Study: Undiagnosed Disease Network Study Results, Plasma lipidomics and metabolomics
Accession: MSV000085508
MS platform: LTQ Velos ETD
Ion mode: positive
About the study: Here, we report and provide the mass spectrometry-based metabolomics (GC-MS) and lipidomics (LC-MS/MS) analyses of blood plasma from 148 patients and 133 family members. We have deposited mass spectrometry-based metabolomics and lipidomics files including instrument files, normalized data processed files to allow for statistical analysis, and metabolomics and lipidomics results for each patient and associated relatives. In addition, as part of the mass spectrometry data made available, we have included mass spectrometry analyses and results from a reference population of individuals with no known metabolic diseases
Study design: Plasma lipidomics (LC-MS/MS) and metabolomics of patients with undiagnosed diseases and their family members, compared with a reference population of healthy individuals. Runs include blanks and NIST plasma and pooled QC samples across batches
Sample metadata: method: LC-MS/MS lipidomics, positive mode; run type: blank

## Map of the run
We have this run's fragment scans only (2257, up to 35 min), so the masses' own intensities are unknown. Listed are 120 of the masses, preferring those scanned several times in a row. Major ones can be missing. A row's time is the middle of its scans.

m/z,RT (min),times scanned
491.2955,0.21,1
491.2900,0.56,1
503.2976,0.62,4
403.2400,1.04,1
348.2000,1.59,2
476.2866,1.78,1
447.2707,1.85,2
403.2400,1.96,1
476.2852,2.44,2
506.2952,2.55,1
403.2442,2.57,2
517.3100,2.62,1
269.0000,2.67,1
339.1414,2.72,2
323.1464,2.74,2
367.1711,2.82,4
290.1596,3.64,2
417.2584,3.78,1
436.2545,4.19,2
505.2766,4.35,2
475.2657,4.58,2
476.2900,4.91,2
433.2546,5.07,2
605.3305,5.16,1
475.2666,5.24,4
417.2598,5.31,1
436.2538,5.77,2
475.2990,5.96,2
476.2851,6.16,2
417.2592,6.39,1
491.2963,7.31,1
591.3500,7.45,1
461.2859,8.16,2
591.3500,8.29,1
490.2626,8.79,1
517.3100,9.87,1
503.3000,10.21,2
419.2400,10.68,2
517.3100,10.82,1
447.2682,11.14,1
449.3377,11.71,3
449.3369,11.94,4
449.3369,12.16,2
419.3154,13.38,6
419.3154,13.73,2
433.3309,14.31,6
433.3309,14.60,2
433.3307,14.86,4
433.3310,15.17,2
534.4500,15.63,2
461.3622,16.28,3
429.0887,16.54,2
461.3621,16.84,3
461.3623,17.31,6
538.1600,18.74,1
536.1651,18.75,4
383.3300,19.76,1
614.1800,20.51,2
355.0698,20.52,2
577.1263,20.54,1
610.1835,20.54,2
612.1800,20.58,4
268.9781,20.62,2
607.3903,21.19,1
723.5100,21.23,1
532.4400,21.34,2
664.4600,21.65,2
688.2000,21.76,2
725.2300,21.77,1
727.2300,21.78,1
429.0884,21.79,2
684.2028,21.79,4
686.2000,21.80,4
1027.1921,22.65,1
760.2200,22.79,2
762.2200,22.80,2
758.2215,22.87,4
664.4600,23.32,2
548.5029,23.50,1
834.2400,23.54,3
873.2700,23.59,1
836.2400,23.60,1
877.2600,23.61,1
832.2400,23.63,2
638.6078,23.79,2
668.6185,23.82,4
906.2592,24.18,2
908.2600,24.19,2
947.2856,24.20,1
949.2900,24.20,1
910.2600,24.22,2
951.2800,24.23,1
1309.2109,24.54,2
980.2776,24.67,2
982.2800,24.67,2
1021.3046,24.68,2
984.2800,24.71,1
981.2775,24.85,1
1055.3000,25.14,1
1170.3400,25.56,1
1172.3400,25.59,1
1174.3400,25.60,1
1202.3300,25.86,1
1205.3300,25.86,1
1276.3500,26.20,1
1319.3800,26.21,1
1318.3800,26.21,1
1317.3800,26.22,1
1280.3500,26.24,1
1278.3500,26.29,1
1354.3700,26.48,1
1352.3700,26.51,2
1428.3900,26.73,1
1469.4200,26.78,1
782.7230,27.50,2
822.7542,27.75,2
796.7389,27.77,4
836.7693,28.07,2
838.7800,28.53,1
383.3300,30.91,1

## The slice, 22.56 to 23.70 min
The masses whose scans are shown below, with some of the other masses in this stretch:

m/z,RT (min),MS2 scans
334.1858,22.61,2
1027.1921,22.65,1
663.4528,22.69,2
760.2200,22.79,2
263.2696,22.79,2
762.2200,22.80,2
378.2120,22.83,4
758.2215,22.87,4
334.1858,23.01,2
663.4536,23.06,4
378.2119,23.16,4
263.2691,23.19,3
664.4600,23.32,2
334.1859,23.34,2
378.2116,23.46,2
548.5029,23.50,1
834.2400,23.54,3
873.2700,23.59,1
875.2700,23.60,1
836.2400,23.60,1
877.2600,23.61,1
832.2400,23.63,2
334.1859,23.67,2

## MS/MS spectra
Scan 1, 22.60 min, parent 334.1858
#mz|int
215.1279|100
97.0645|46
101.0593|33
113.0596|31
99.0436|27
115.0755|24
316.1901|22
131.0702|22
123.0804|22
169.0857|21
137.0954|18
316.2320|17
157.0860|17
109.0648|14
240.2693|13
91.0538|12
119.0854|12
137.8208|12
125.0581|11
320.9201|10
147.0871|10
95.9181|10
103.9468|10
Tentative composition C15H28NO7+. The call may need more than this one scan. Confidence 0.82.
Annotated peaks:
  215.1279 = C11H19O4+
  169.0857 = C9H13O3+
  157.0860 = C8H13O3+
  137.0954 = C9H13O+
  131.0702 = C6H11O3+
  123.0804 = C8H11O+
  119.0854 = C9H11+
  115.0755 = C6H11O2+
  113.0596 = C6H9O2+
  109.0648 = C7H9O+
  101.0593 = C5H9O2+
  99.0436 = C5H7O2+
  97.0645 = C6H9O+
  91.0538 = C7H7+

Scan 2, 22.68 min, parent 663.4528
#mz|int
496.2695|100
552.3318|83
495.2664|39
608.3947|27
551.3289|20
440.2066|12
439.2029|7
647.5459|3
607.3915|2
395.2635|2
[M+H]+ of C42H63O4P, probably Tris(2,4-di-tert-butylphenyl)phosphate, CC(C)(C)c1ccc(OP(=O)(Oc2ccc(C(C)(C)C)cc2C(C)(C)C)Oc2ccc(C(C)(C)C)cc2C(C)(C)C)c(C(C)(C)C)c1.

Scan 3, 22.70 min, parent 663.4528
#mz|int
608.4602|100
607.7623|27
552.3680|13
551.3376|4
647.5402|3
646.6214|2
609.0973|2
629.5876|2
Composition C42H64O4P+; not identified further. A better scan would help confirm this. Some main peaks are unassigned, so the spectrum may be mixed.

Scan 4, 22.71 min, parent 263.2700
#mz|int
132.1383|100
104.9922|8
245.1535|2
Tentative composition C14H35N2O2+. Confidence 0.74.
Annotated peaks:
  132.1383 = C7H18NO+

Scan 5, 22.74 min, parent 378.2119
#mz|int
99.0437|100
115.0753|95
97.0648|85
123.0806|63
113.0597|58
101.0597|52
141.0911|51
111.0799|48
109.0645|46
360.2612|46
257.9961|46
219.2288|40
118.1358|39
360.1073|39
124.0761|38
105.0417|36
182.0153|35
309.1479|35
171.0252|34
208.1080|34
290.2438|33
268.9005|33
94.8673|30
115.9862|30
Tentative composition C17H32NO8+. A better scan would help confirm this. Confidence 0.79.
Annotated peaks:
  141.0911 = C8H13O2+
  124.0761 = C7H10NO+
  123.0806 = C8H11O+
  115.0753 = C6H11O2+
  113.0597 = C6H9O2+
  111.0799 = C7H11O+
  109.0645 = C7H9O+
  101.0597 = C5H9O2+
  99.0437 = C5H7O2+
  97.0648 = C6H9O+

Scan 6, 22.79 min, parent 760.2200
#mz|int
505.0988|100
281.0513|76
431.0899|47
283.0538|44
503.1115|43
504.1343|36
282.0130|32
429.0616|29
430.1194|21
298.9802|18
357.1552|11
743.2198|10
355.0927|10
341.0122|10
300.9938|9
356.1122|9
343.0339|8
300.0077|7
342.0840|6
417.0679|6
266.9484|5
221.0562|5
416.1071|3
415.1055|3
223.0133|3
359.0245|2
Likely siloxane background ion. A better scan would help confirm this. Confidence 0.93.

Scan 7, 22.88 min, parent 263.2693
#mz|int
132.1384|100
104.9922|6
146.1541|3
Tentative composition C14H35N2O2+. Confidence 0.74.
Annotated peaks:
  132.1384 = C7H18NO+

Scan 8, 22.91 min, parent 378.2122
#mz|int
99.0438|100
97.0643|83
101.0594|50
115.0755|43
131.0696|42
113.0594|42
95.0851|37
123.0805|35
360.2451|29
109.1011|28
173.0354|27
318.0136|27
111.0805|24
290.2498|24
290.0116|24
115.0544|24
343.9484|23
Tentative composition C17H32NO8+. The call may need more than this one scan. Confidence 0.58.
Annotated peaks:
  131.0696 = C6H11O3+
  123.0805 = C8H11O+
  115.0755 = C6H11O2+
  115.0544 = C9H7+
  113.0594 = C6H9O2+
  111.0805 = C7H11O+
  109.1011 = C8H13+
  101.0594 = C5H9O2+
  99.0438 = C5H7O2+
  97.0643 = C6H9O+
  95.0851 = C7H11+

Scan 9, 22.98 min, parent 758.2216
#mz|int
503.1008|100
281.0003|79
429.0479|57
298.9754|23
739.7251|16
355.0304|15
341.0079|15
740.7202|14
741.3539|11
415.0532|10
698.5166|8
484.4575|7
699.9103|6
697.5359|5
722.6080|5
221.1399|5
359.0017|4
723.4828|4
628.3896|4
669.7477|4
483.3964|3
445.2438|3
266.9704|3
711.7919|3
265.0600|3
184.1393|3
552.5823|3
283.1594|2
Likely siloxane background ion. A better scan would help confirm this. Confidence 0.93.

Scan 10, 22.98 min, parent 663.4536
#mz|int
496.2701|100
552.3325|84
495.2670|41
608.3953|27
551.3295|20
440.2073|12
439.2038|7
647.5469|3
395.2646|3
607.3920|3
[M+H]+ of C42H63O4P, probably Tris(2,4-di-tert-butylphenyl)phosphate, CC(C)(C)c1ccc(OP(=O)(Oc2ccc(C(C)(C)C)cc2C(C)(C)C)Oc2ccc(C(C)(C)C)cc2C(C)(C)C)c(C(C)(C)C)c1.

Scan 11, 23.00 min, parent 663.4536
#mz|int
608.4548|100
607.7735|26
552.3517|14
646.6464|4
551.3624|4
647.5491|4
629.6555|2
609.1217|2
Composition C42H64O4P+; not identified further. A better scan would help confirm this. Some main peaks are unassigned, so the spectrum may be mixed.

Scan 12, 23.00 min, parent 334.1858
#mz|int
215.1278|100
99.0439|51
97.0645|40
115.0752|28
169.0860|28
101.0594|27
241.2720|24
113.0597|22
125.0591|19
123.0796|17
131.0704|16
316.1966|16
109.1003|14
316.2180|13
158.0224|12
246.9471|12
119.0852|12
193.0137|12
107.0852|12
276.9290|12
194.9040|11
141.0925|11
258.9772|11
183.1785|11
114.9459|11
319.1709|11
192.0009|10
Tentative composition C15H28NO7+. The call may need more than this one scan. Confidence 0.82.
Annotated peaks:
  215.1278 = C11H19O4+
  169.0860 = C9H13O3+
  131.0704 = C6H11O3+
  125.0591 = C7H9O2+
  123.0796 = C8H11O+
  119.0852 = C9H11+
  115.0752 = C6H11O2+
  113.0597 = C6H9O2+
  109.1003 = C8H13+
  107.0852 = C8H11+
  101.0594 = C5H9O2+
  99.0439 = C5H7O2+
  97.0645 = C6H9O+

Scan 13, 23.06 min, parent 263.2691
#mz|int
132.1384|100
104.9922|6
Tentative composition C14H35N2O2+. Confidence 0.74.
Annotated peaks:
  132.1384 = C7H18NO+

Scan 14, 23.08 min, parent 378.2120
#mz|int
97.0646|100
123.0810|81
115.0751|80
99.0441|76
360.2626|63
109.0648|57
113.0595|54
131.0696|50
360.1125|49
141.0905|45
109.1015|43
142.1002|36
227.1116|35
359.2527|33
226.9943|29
Tentative composition C17H32NO8+. The call may need more than this one scan. Confidence 0.69.
Annotated peaks:
  227.1116 = C8H19O7+
  141.0905 = C8H13O2+
  131.0696 = C6H11O3+
  123.0810 = C8H11O+
  115.0751 = C6H11O2+
  113.0595 = C6H9O2+
  109.1015 = C8H13+
  109.0648 = C7H9O+
  99.0441 = C5H7O2+
  97.0646 = C6H9O+

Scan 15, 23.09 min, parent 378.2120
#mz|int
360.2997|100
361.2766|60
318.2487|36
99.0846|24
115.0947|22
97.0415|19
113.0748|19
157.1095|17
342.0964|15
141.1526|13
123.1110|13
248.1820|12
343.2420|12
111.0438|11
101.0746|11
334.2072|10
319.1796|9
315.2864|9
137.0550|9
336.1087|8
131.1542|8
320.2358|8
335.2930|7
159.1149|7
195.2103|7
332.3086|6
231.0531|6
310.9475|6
Fragments with one fitting formula: 131.1542 C7H19N2+, 111.0438 C6H7O2+.

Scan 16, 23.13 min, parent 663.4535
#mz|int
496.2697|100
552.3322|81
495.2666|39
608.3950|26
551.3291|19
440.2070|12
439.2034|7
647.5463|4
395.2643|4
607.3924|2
[M+H]+ of C42H63O4P, probably Tris(2,4-di-tert-butylphenyl)phosphate, CC(C)(C)c1ccc(OP(=O)(Oc2ccc(C(C)(C)C)cc2C(C)(C)C)Oc2ccc(C(C)(C)C)cc2C(C)(C)C)c(C(C)(C)C)c1.

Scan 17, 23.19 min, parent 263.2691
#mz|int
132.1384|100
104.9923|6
Tentative composition C14H35N2O2+. Confidence 0.74.
Annotated peaks:
  132.1384 = C7H18NO+

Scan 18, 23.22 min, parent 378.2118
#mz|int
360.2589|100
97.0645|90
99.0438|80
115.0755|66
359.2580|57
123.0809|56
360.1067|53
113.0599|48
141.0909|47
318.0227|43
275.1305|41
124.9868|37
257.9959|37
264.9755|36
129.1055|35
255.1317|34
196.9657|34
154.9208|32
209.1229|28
Tentative composition C17H32NO8+. The call may need more than this one scan.

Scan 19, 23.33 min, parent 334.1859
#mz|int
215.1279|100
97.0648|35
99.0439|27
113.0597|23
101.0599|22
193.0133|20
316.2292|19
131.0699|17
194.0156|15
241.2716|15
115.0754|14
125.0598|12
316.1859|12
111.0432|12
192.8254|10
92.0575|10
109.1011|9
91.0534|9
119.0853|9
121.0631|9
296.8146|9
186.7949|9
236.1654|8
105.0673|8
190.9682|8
Tentative composition C15H28NO7+. The call may need more than this one scan. Confidence 0.80.
Annotated peaks:
  236.1654 = C14H22NO2+
  215.1279 = C11H19O4+
  131.0699 = C6H11O3+
  125.0598 = C7H9O2+
  119.0853 = C9H11+
  115.0754 = C6H11O2+
  113.0597 = C6H9O2+
  111.0432 = C6H7O2+
  109.1011 = C8H13+
  101.0599 = C5H9O2+
  99.0439 = C5H7O2+
  97.0648 = C6H9O+
  91.0534 = C7H7+

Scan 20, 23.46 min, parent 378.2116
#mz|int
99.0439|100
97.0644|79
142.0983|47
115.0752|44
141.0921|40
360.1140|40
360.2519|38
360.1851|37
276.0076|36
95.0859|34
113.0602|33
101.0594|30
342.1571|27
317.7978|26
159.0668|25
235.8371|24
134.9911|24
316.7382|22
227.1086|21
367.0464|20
Tentative composition C17H32NO8+. Confidence 0.54.
Annotated peaks:
  159.0668 = C10H9NO+•
  115.0752 = C6H11O2+
  113.0602 = C6H9O2+
  101.0594 = C5H9O2+
  99.0439 = C5H7O2+
  97.0644 = C6H9O+
  95.0859 = C7H11+

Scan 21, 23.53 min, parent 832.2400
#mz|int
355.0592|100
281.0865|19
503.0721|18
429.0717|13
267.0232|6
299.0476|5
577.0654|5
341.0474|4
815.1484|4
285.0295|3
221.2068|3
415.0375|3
Likely siloxane background ion. A better scan would help confirm this. Confidence 0.93.

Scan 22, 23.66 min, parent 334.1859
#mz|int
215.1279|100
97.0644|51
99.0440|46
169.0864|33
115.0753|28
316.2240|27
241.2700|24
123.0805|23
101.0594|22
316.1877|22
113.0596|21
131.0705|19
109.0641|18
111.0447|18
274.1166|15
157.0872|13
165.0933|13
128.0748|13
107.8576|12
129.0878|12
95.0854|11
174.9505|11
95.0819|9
Tentative composition C15H28NO7+. The call may need more than this one scan. Confidence 0.81.
Annotated peaks:
  215.1279 = C11H19O4+
  169.0864 = C9H13O3+
  131.0705 = C6H11O3+
  123.0805 = C8H11O+
  115.0753 = C6H11O2+
  113.0596 = C6H9O2+
  111.0447 = C6H7O2+
  109.0641 = C7H9O+
  101.0594 = C5H9O2+
  99.0440 = C5H7O2+
  97.0644 = C6H9O+
  95.0854 = C7H11+

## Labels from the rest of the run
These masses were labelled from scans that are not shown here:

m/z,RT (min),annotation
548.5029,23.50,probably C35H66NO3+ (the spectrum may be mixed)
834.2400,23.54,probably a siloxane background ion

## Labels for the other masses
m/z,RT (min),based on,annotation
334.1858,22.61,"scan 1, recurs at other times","tentatively C15H28NO7+ (perhaps background, or a peak's tail)"
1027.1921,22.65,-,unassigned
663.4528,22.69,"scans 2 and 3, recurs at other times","likely Tris(2,4-di-tert-butylphenyl)phosphate, C42H63O4P [M+H]+, usually a lab contaminant (perhaps background, or a peak's tail)"
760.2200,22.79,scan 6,probably a siloxane background ion
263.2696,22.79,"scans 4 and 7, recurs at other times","tentatively C14H35N2O2+ (perhaps background, or a peak's tail)"
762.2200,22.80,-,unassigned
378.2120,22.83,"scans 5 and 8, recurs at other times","tentatively C17H32NO8+ (perhaps background, or a peak's tail)"
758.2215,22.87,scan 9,probably a siloxane background ion
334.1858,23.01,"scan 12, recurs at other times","tentatively C15H28NO7+ (perhaps background, or a peak's tail)"
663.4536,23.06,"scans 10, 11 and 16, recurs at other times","likely Tris(2,4-di-tert-butylphenyl)phosphate, C42H63O4P [M+H]+, usually a lab contaminant (perhaps background, or a peak's tail)"
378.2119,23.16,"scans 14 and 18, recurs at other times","tentatively C17H32NO8+ (perhaps background, or a peak's tail)"
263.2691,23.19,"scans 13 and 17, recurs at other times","tentatively C14H35N2O2+ (perhaps background, or a peak's tail)"
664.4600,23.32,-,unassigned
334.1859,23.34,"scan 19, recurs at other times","tentatively C15H28NO7+ (perhaps background, or a peak's tail)"
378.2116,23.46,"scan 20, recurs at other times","tentatively C17H32NO8+ (perhaps background, or a peak's tail)"
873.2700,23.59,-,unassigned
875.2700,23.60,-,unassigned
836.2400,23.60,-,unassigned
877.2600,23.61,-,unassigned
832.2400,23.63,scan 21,probably a siloxane background ion
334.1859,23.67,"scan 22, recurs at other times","tentatively C15H28NO7+ (perhaps background, or a peak's tail)"